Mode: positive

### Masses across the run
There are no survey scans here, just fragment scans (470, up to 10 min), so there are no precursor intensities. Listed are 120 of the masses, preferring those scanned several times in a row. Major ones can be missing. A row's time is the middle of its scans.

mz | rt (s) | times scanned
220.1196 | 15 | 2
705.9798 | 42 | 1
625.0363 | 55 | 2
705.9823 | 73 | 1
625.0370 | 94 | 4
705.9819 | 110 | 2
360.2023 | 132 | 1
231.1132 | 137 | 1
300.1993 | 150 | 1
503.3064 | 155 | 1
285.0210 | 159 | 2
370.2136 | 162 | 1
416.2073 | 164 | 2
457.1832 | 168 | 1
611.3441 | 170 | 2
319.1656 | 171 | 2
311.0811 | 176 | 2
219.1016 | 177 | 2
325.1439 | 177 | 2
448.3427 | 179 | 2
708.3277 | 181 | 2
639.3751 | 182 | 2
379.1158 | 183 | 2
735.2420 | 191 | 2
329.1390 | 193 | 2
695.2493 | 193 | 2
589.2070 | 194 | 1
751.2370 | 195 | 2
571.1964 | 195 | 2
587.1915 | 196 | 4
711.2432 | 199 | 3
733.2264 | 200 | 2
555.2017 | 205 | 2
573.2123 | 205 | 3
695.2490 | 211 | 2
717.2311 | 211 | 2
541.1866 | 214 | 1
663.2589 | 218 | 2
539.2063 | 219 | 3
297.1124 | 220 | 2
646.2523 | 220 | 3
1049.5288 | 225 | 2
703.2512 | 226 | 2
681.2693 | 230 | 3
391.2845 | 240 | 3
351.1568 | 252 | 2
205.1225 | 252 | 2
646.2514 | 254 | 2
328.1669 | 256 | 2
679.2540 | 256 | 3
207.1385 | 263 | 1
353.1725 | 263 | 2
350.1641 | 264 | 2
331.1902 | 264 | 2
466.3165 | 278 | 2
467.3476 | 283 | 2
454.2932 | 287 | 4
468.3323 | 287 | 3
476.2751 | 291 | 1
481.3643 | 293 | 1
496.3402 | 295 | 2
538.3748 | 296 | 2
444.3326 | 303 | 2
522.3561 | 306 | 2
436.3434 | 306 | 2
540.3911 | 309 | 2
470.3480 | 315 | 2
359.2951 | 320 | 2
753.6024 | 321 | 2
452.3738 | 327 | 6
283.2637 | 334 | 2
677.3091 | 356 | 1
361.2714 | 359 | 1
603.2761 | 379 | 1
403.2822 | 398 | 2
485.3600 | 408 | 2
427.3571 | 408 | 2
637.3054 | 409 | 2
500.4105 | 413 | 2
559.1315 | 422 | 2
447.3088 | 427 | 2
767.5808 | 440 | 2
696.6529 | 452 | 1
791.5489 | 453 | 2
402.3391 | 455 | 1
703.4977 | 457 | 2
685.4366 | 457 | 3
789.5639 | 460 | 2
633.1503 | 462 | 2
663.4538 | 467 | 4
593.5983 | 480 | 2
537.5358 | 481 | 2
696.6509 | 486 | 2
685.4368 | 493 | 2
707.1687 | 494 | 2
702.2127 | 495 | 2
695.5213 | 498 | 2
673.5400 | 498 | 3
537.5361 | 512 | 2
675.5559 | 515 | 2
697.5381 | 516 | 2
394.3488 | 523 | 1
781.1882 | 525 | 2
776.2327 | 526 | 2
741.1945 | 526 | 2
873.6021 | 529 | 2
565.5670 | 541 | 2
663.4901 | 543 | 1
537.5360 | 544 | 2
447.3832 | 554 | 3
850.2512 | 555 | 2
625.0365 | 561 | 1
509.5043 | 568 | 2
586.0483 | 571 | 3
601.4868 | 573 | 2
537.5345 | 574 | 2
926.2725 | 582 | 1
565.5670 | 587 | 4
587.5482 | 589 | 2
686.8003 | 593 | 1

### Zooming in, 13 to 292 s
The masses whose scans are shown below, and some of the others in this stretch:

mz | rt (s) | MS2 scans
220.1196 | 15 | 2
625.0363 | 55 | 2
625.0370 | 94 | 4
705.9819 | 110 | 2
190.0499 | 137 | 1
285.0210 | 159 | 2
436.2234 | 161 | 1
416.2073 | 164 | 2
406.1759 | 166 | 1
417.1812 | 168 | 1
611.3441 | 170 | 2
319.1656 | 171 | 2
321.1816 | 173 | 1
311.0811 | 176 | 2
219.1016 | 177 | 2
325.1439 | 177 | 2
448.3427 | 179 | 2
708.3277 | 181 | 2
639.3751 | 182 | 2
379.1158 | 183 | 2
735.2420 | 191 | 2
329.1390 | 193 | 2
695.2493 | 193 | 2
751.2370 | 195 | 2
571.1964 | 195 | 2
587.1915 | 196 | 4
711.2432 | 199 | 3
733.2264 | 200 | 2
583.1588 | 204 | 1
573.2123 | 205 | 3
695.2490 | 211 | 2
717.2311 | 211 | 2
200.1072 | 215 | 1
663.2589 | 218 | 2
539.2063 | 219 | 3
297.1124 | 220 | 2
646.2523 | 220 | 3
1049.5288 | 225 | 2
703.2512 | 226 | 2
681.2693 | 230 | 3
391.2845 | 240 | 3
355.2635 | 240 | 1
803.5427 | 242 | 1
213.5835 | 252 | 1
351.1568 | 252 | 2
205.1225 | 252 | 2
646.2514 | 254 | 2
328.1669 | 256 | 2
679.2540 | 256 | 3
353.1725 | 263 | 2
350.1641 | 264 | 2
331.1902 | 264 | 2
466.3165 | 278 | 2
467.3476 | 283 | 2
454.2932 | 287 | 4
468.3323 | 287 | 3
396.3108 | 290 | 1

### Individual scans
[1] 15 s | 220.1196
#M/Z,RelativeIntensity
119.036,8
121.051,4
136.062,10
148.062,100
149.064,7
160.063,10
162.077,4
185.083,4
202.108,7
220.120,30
Composition C10H14N5O+; not identified further.
Peaks: 119.036 C5H3N4+ | 121.051 C5H5N4+ (C5H9NO lost) | 136.062 C5H6N5+ (C5H8O lost) | 148.062 C6H6N5+ (C4H8O lost) | 160.063 C7H6N5+ (C3H8O lost) | 162.077 C7H8N5+ (C3H6O lost) | 202.108 C10H12N5+ (H2O lost)

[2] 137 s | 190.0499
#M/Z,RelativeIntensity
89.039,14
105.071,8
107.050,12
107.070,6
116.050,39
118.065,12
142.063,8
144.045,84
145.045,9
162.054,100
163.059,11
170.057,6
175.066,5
[M+H]+ of C10H7NO3, probably Kynurenic acid, O=C(O)c1cc(=O)c2ccccc2[nH]1.
Peaks: 89.039 C7H5+ | 107.050 C7H7O+ (C3HNO2 lost) | 116.050 C8H6N+ (C2H2O3 lost) | 118.065 C8H8N+ (C2O3 lost) | 144.045 C9H6NO+ (CH2O2 lost) | 162.054 C9H8NO2+ (CO lost)
Ranked candidates for C10H7NO3 [M+H]+: Kynurenic acid, O=C(O)c1cc(=O)c2ccccc2[nH]1, p=0.76 | 8-hydroxy-2-quinolinecarboxylic acid, O=C(O)c1ccc2cccc(O)c2n1, p=0.05 | not listed, p=0.19

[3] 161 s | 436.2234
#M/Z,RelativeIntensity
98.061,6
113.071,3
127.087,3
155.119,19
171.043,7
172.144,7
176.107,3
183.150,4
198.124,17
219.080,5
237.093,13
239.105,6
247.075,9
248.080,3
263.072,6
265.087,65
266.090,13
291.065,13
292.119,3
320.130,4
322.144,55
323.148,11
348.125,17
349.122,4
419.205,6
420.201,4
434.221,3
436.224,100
Likely formula C25H29N3O4 ([M+H]+, ion C25H30N3O4+).
Peaks: 113.071 C5H9N2O+ | 127.087 C6H11N2O+ | 155.119 C8H15N2O+ | 171.043 C11H7O2+ | 172.144 C8H18N3O+ | 176.107 C11H14NO+ | 183.150 C10H19N2O+ | 198.124 C9H16N3O2+ | 219.080 C16H11O+ | 247.075 C17H11O2+ | 291.065 C18H11O4+ | 322.144 C20H20NO3+
Ranked candidates for C25H29N3O4 [M+H]+: Cadabicine, O=C1C=Cc2ccc(O)c(c2)Oc2ccc(cc2)C=CC(=O)NCCCNCCCCN1, p=0.19 | O=C1C=Cc2ccc(cc2)Oc2cc(ccc2O)C=CC(=O)NCCCNCCCCN1 (in silico), p=0.03 | not listed, p=0.78

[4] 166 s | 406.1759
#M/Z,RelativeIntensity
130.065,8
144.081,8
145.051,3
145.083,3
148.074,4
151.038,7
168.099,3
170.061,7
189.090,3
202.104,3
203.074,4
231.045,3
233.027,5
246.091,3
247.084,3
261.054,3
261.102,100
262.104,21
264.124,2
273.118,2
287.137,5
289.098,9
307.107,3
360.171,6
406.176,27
Small ions: 144.081 C10H10N+, 130.065 C9H8N+.

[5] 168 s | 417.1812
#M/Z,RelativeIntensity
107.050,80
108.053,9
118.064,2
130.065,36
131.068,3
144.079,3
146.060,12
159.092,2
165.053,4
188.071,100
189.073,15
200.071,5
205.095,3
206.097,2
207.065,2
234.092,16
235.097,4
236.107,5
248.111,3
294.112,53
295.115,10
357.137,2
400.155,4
Likely formula C25H24N2O4 ([M+H]+, ion C25H25N2O4+).
Peaks: 107.050 C7H7O+ | 130.065 C9H8N+ | 146.060 C9H8NO+ | 188.071 C11H10NO2+ | 200.071 C12H10NO2+ | 234.092 C16H12NO+ | 236.107 C16H14NO+ | 294.112 C18H16NO3+

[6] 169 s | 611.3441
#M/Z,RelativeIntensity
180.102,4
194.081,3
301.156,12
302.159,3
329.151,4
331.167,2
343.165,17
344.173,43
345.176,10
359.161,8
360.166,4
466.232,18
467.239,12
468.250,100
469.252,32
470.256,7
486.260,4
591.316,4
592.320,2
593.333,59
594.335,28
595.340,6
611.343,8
Likely formula C33H46N4O7 ([M+H]+, ion C33H47N4O7+). Class: Tetrapyrroles and derivatives.
Peaks: 301.156 C17H21N2O3+ | 329.151 C18H21N2O4+ | 343.165 C19H23N2O4+ | 344.173 C19H24N2O4+• | 359.161 C19H23N2O5+ | 468.250 C26H34N3O5+ | 593.333 C33H45N4O6+ (H2O lost) | 611.343 C33H47N4O7+ (precursor)
Ranked candidates for C33H46N4O7 [M+H]+: CCC1C(C=C2NC(Cc3[nH]c(CC4NC(=O)C(C(C)O)=C4C)c(C)c3CCC(=O)O)=C(CCC(=O)O)C2C)NC(=O)C1C, p=0.06 | CC=C1C(O)NC(Cc2[nH]c(C=c3[nH]c(=C(O)C4NC(=O)C(C)C4CC)c(C)c3CCC(=O)O)c(CCC(=O)O)c2C)C1C, p=0.06 | not listed, p=0.88

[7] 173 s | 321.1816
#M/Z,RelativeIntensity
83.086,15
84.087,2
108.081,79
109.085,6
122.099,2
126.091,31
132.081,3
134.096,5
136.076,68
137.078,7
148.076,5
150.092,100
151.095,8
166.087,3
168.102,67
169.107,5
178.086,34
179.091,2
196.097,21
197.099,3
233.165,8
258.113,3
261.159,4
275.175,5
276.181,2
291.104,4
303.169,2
Likely formula C17H24N2O4 ([M+H]+, ion C17H25N2O4+).
Peaks: 83.086 C6H11+ | 108.081 C7H10N+ | 126.091 C7H12NO+ | 134.096 C9H12N+ | 136.076 C8H10NO+ | 148.076 C9H10NO+ | 150.092 C9H12NO+ | 168.102 C9H14NO2+ | 178.086 C10H12NO2+ | 196.097 C10H14NO3+ | 233.165 C14H21N2O+ (C3H4O3 lost) | 275.175 C16H23N2O2+ (CH2O2 lost)

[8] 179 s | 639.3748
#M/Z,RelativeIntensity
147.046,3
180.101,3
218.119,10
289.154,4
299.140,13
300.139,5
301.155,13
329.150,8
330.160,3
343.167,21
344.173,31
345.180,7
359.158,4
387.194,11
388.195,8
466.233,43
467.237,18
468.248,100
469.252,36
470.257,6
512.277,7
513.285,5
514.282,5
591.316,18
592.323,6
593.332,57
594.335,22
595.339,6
Likely formula C35H50N4O7 ([M+H]+, ion C35H51N4O7+).

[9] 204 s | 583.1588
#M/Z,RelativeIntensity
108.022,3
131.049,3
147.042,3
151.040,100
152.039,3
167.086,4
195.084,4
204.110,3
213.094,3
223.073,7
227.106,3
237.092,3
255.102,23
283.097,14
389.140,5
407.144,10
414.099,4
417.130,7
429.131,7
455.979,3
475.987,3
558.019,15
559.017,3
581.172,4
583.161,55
Tentative composition C31H28NaO10+. This ion alone may not settle the call.
Peaks: 151.040 C8H7O3+ | 223.073 C13H12NaO2+ | 255.102 C16H15O3+ | 283.097 C17H15O4+ | 417.130 C23H22NaO6+ | 429.131 C24H22NaO6+ | 583.161 C31H28NaO10+ (precursor)

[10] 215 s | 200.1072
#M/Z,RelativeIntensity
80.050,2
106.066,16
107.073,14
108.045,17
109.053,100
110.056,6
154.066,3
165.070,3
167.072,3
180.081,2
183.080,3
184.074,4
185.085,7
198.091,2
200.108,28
Likely formula C13H13NO ([M+H]+, ion C13H14NO+).
Peaks: 106.066 C7H8N+ (C6H6O lost) | 107.073 C7H9N+• | 108.045 C6H6NO+ (C7H8 lost) | 109.053 C6H7NO+• | 200.108 C13H14NO+ (precursor)

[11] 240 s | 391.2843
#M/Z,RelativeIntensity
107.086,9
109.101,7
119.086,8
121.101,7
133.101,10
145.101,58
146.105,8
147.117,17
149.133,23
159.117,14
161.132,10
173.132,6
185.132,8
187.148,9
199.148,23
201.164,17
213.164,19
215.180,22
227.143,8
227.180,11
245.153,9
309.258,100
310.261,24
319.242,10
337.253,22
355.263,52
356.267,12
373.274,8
Putatively 12-Ketolithocholic acid (C24H38O4, [M+H]+): CC(CCC(=O)O)C1CCC2C3CCC4CC(O)CCC4(C)C3CC(=O)C12C.
Peaks: 107.086 C8H11+ | 109.101 C8H13+ | 119.086 C9H11+ | 121.101 C9H13+ | 133.101 C10H13+ | 145.101 C11H13+ | 147.117 C11H15+ | 149.133 C11H17+ | 159.117 C12H15+ | 161.132 C12H17+ | 173.132 C13H17+ | 185.132 C14H17+ | 187.148 C14H19+ | 199.148 C15H19+ | 201.164 C15H21+ | 213.164 C16H21+ | 215.180 C16H23+ | 227.180 C17H23+ | 245.153 C16H21O2+ | 309.258 C23H33+ | 319.242 C24H31+ | 337.253 C24H33O+ (3 H2O lost) | 355.263 C24H35O2+ (2 H2O lost) | 373.274 C24H37O3+ (H2O lost)

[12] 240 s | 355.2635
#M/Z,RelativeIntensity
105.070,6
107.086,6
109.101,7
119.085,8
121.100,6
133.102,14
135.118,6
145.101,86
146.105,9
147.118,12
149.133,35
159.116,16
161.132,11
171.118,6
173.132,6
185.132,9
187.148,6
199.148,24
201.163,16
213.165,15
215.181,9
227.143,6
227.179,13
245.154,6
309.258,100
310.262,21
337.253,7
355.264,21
Comes out with scan 11, and the two masses fit one molecule, C24H38O4, as [M+H]+ there and [M+H-2H2O]+ here. So this ion is probably C24H35O2+.
Peaks: 105.070 C8H9+ | 107.086 C8H11+ | 109.101 C8H13+ | 119.085 C9H11+ | 133.102 C10H13+ | 135.118 C10H15+ | 145.101 C11H13+ | 147.118 C11H15+ | 149.133 C11H17+ | 159.116 C12H15+ | 161.132 C12H17+ | 171.118 C13H15+ | 173.132 C13H17+ | 185.132 C14H17+ | 187.148 C14H19+ | 199.148 C15H19+ | 201.163 C15H21+ | 213.165 C16H21+ | 227.143 C16H19O+ | 227.179 C17H23+ | 245.154 C16H21O2+ | 309.258 C23H33+ (CH2O2 lost) | 337.253 C24H33O+ (H2O lost) | 355.264 C24H35O2+ (precursor)

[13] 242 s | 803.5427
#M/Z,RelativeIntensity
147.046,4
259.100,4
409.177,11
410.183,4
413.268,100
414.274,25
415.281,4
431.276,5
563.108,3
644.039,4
Comes out with scan 11, and together they fit one molecule, C24H38O4, as [M+H]+ there and [2M+Na]+ here. That would make the ion C48H76NaO8+.
Peaks: 431.276 C24H40NaO5+

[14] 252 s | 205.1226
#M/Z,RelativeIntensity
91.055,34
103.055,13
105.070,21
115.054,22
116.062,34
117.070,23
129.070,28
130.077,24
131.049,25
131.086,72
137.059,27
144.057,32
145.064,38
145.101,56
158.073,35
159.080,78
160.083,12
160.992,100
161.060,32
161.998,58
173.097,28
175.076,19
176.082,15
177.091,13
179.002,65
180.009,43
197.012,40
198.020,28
Tentative composition C13H17O2+.
Peaks: 91.055 C7H7+ | 103.055 C8H7+ | 105.070 C8H9+ | 115.054 C9H7+ (C4H10O2 lost) | 116.062 C9H8+• | 117.070 C9H9+ (C4H8O2 lost) | 129.070 C10H9+ (C3H8O2 lost) | 130.077 C10H10+• | 131.049 C9H7O+ (C4H10O lost) | 131.086 C10H11+ (C3H6O2 lost) | 137.059 C8H9O2+ (C5H8 lost) | 144.057 C10H8O+• | 145.101 C11H13+ (C2H4O2 lost) | 158.073 C11H10O+• | 159.080 C11H11O+ (C2H6O lost) | 161.060 C10H9O2+ (C3H8 lost) | 173.097 C12H13O+ (CH4O lost) | 175.076 C11H11O2+ (C2H6 lost) | 177.091 C11H13O2+ (C2H4 lost)

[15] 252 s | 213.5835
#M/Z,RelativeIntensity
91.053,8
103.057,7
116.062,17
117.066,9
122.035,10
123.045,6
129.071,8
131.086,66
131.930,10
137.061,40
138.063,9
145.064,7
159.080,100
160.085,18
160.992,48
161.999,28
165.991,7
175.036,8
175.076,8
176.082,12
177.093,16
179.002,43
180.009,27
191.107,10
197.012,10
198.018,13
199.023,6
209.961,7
No confident match or formula.

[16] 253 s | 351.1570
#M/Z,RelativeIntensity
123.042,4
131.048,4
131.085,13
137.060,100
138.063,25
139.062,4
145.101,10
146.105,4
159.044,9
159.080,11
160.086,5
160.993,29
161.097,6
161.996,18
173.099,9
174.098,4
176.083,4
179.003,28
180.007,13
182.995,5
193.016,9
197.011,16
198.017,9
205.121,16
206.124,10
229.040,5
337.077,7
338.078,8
Likely formula C20H24O4 ([M+Na]+, ion C20H24NaO4+).

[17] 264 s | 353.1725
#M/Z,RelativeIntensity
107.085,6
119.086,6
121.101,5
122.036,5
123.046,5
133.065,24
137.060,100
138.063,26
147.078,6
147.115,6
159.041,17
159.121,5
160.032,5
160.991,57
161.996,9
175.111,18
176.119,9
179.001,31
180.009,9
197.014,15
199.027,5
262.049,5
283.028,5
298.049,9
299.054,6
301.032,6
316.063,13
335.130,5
[M+Na]+ of C20H26O4; a weak lead is dihydroguaiaretic acid, COc1cc(CC(C)C(C)Cc2ccc(O)c(OC)c2)ccc1O or something close to it.

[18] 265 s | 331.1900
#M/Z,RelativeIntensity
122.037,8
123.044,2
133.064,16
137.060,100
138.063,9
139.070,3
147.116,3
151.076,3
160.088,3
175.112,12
Appears at about the same time as scan 17, and together they fit one molecule, C20H26O4, as [M+Na]+ there and [M+H]+ here. [M+H]+ of C20H26O4, probably dihydroguaiaretic acid, COc1cc(CC(C)C(C)Cc2ccc(O)c(OC)c2)ccc1O.
Peaks: 133.064 C9H9O+ | 137.060 C8H9O2+ | 175.112 C12H15O+
Ranked candidates for C20H26O4 [M+H]+: dihydroguaiaretic acid, COc1cc(CC(C)C(C)Cc2ccc(O)c(OC)c2)ccc1O, p=0.73 | not listed, p=0.27

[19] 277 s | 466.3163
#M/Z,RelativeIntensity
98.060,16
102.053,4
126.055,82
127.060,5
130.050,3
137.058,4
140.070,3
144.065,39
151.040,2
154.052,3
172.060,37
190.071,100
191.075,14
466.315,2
Small ions: 126.055 C6H8NO2+, 98.060 C5H8NO+.

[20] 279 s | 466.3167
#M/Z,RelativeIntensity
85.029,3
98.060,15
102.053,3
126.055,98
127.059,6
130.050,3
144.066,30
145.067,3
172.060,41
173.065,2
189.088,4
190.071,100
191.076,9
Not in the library, but it fragments like FA 19:2 amide of glutamic acid offset by +42.0106 = +C2H2O. Ion C26H44NO6+, neutral C26H43NO6. The scaffold is a hypothesis.
Peaks: 85.029 C4H5O2+ | 126.055 C6H8NO2+ | 130.050 C5H8NO3+ | 144.066 C6H10NO3+ | 172.060 C7H10NO4+ | 190.071 C7H12NO5+

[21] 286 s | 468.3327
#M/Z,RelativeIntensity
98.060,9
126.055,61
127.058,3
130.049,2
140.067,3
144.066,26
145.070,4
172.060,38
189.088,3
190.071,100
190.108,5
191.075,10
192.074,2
Small ions: 144.066 C6H10NO3+, 126.055 C6H8NO2+, 98.060 C5H8NO+.

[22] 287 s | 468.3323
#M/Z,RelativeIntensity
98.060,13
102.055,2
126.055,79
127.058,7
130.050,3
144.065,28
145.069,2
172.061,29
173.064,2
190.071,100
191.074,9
Small ions: 172.061 C7H10NO4+, 144.065 C6H10NO3+, 126.055 C6H8NO2+, 98.060 C5H8NO+.

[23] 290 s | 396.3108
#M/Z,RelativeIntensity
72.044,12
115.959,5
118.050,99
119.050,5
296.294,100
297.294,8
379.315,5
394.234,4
Tentative composition C23H42NO4+.
Peaks: 72.044 C3H6NO+ | 118.050 C4H8NO3+

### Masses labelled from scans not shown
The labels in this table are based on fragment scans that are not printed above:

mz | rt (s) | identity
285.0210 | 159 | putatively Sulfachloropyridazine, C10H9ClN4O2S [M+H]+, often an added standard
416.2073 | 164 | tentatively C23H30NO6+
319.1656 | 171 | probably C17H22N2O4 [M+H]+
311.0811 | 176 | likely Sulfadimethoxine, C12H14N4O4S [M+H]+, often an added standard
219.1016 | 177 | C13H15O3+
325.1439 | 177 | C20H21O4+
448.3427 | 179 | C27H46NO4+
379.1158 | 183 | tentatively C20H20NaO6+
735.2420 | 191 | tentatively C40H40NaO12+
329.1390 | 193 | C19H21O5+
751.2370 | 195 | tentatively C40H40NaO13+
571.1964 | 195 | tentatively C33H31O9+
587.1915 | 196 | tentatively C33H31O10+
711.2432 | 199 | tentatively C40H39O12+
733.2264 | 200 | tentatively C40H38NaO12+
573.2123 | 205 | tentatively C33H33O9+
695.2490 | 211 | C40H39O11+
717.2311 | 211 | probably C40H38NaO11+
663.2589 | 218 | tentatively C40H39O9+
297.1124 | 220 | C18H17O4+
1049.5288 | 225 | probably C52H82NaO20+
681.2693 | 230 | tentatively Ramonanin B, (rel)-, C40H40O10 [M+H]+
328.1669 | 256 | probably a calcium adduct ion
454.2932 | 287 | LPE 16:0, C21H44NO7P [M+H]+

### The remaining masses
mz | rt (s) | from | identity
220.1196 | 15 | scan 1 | C10H14N5O+
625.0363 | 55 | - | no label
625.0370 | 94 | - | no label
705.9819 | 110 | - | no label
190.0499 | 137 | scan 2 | likely Kynurenic acid, C10H7NO3 [M+H]+
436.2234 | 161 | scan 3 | probably C25H29N3O4 [M+H]+
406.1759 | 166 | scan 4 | no label
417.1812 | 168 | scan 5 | probably C25H24N2O4 [M+H]+
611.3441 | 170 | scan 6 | probably C33H46N4O7 [M+H]+
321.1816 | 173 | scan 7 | probably C17H24N2O4 [M+H]+
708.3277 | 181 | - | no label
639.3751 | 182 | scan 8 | probably C35H50N4O7 [M+H]+
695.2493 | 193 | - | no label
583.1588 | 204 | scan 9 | tentatively C31H28NaO10+
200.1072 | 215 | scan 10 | probably C13H13NO [M+H]+
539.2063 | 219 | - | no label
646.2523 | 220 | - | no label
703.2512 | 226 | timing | probably [M+Na]+ of the molecule that gives 681.2693 (tentatively Ramonanin B, (rel)-)
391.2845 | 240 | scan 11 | putatively 12-Ketolithocholic acid, C24H38O4 [M+H]+
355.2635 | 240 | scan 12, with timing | probably [M+H-2H2O]+ of the molecule that gives 391.2845 (putatively 12-Ketolithocholic acid)
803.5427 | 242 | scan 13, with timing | probably [2M+Na]+ of the molecule that gives 391.2845 (putatively 12-Ketolithocholic acid)
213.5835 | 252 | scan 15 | no label
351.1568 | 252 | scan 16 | probably C20H24O4 [M+Na]+
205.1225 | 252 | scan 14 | tentatively C13H17O2+
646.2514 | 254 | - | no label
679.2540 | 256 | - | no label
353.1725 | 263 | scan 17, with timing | probably [M+Na]+ of the molecule that gives 331.1902 (likely dihydroguaiaretic acid)
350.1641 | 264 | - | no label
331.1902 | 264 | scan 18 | likely dihydroguaiaretic acid, C20H26O4 [M+H]+
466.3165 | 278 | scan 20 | C26H44NO6+
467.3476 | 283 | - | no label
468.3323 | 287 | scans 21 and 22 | no label
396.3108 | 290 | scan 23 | tentatively C23H42NO4+

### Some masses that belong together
- At 230 s, 2 masses probably come from one molecule, tentatively Ramonanin B, (rel)- (C40H40O10): 681.2693 [M+H]+ and 703.2512 [M+Na]+.
- At 240 s, 3 masses probably come from one molecule, putatively 12-Ketolithocholic acid (C24H38O4): 391.2845 [M+H]+, 355.2635 [M+H-2H2O]+ and 803.5427 [2M+Na]+.
- At 264 s, 2 masses probably come from one molecule, likely dihydroguaiaretic acid (C20H26O4): 331.1902 [M+H]+ and 353.1725 [M+Na]+.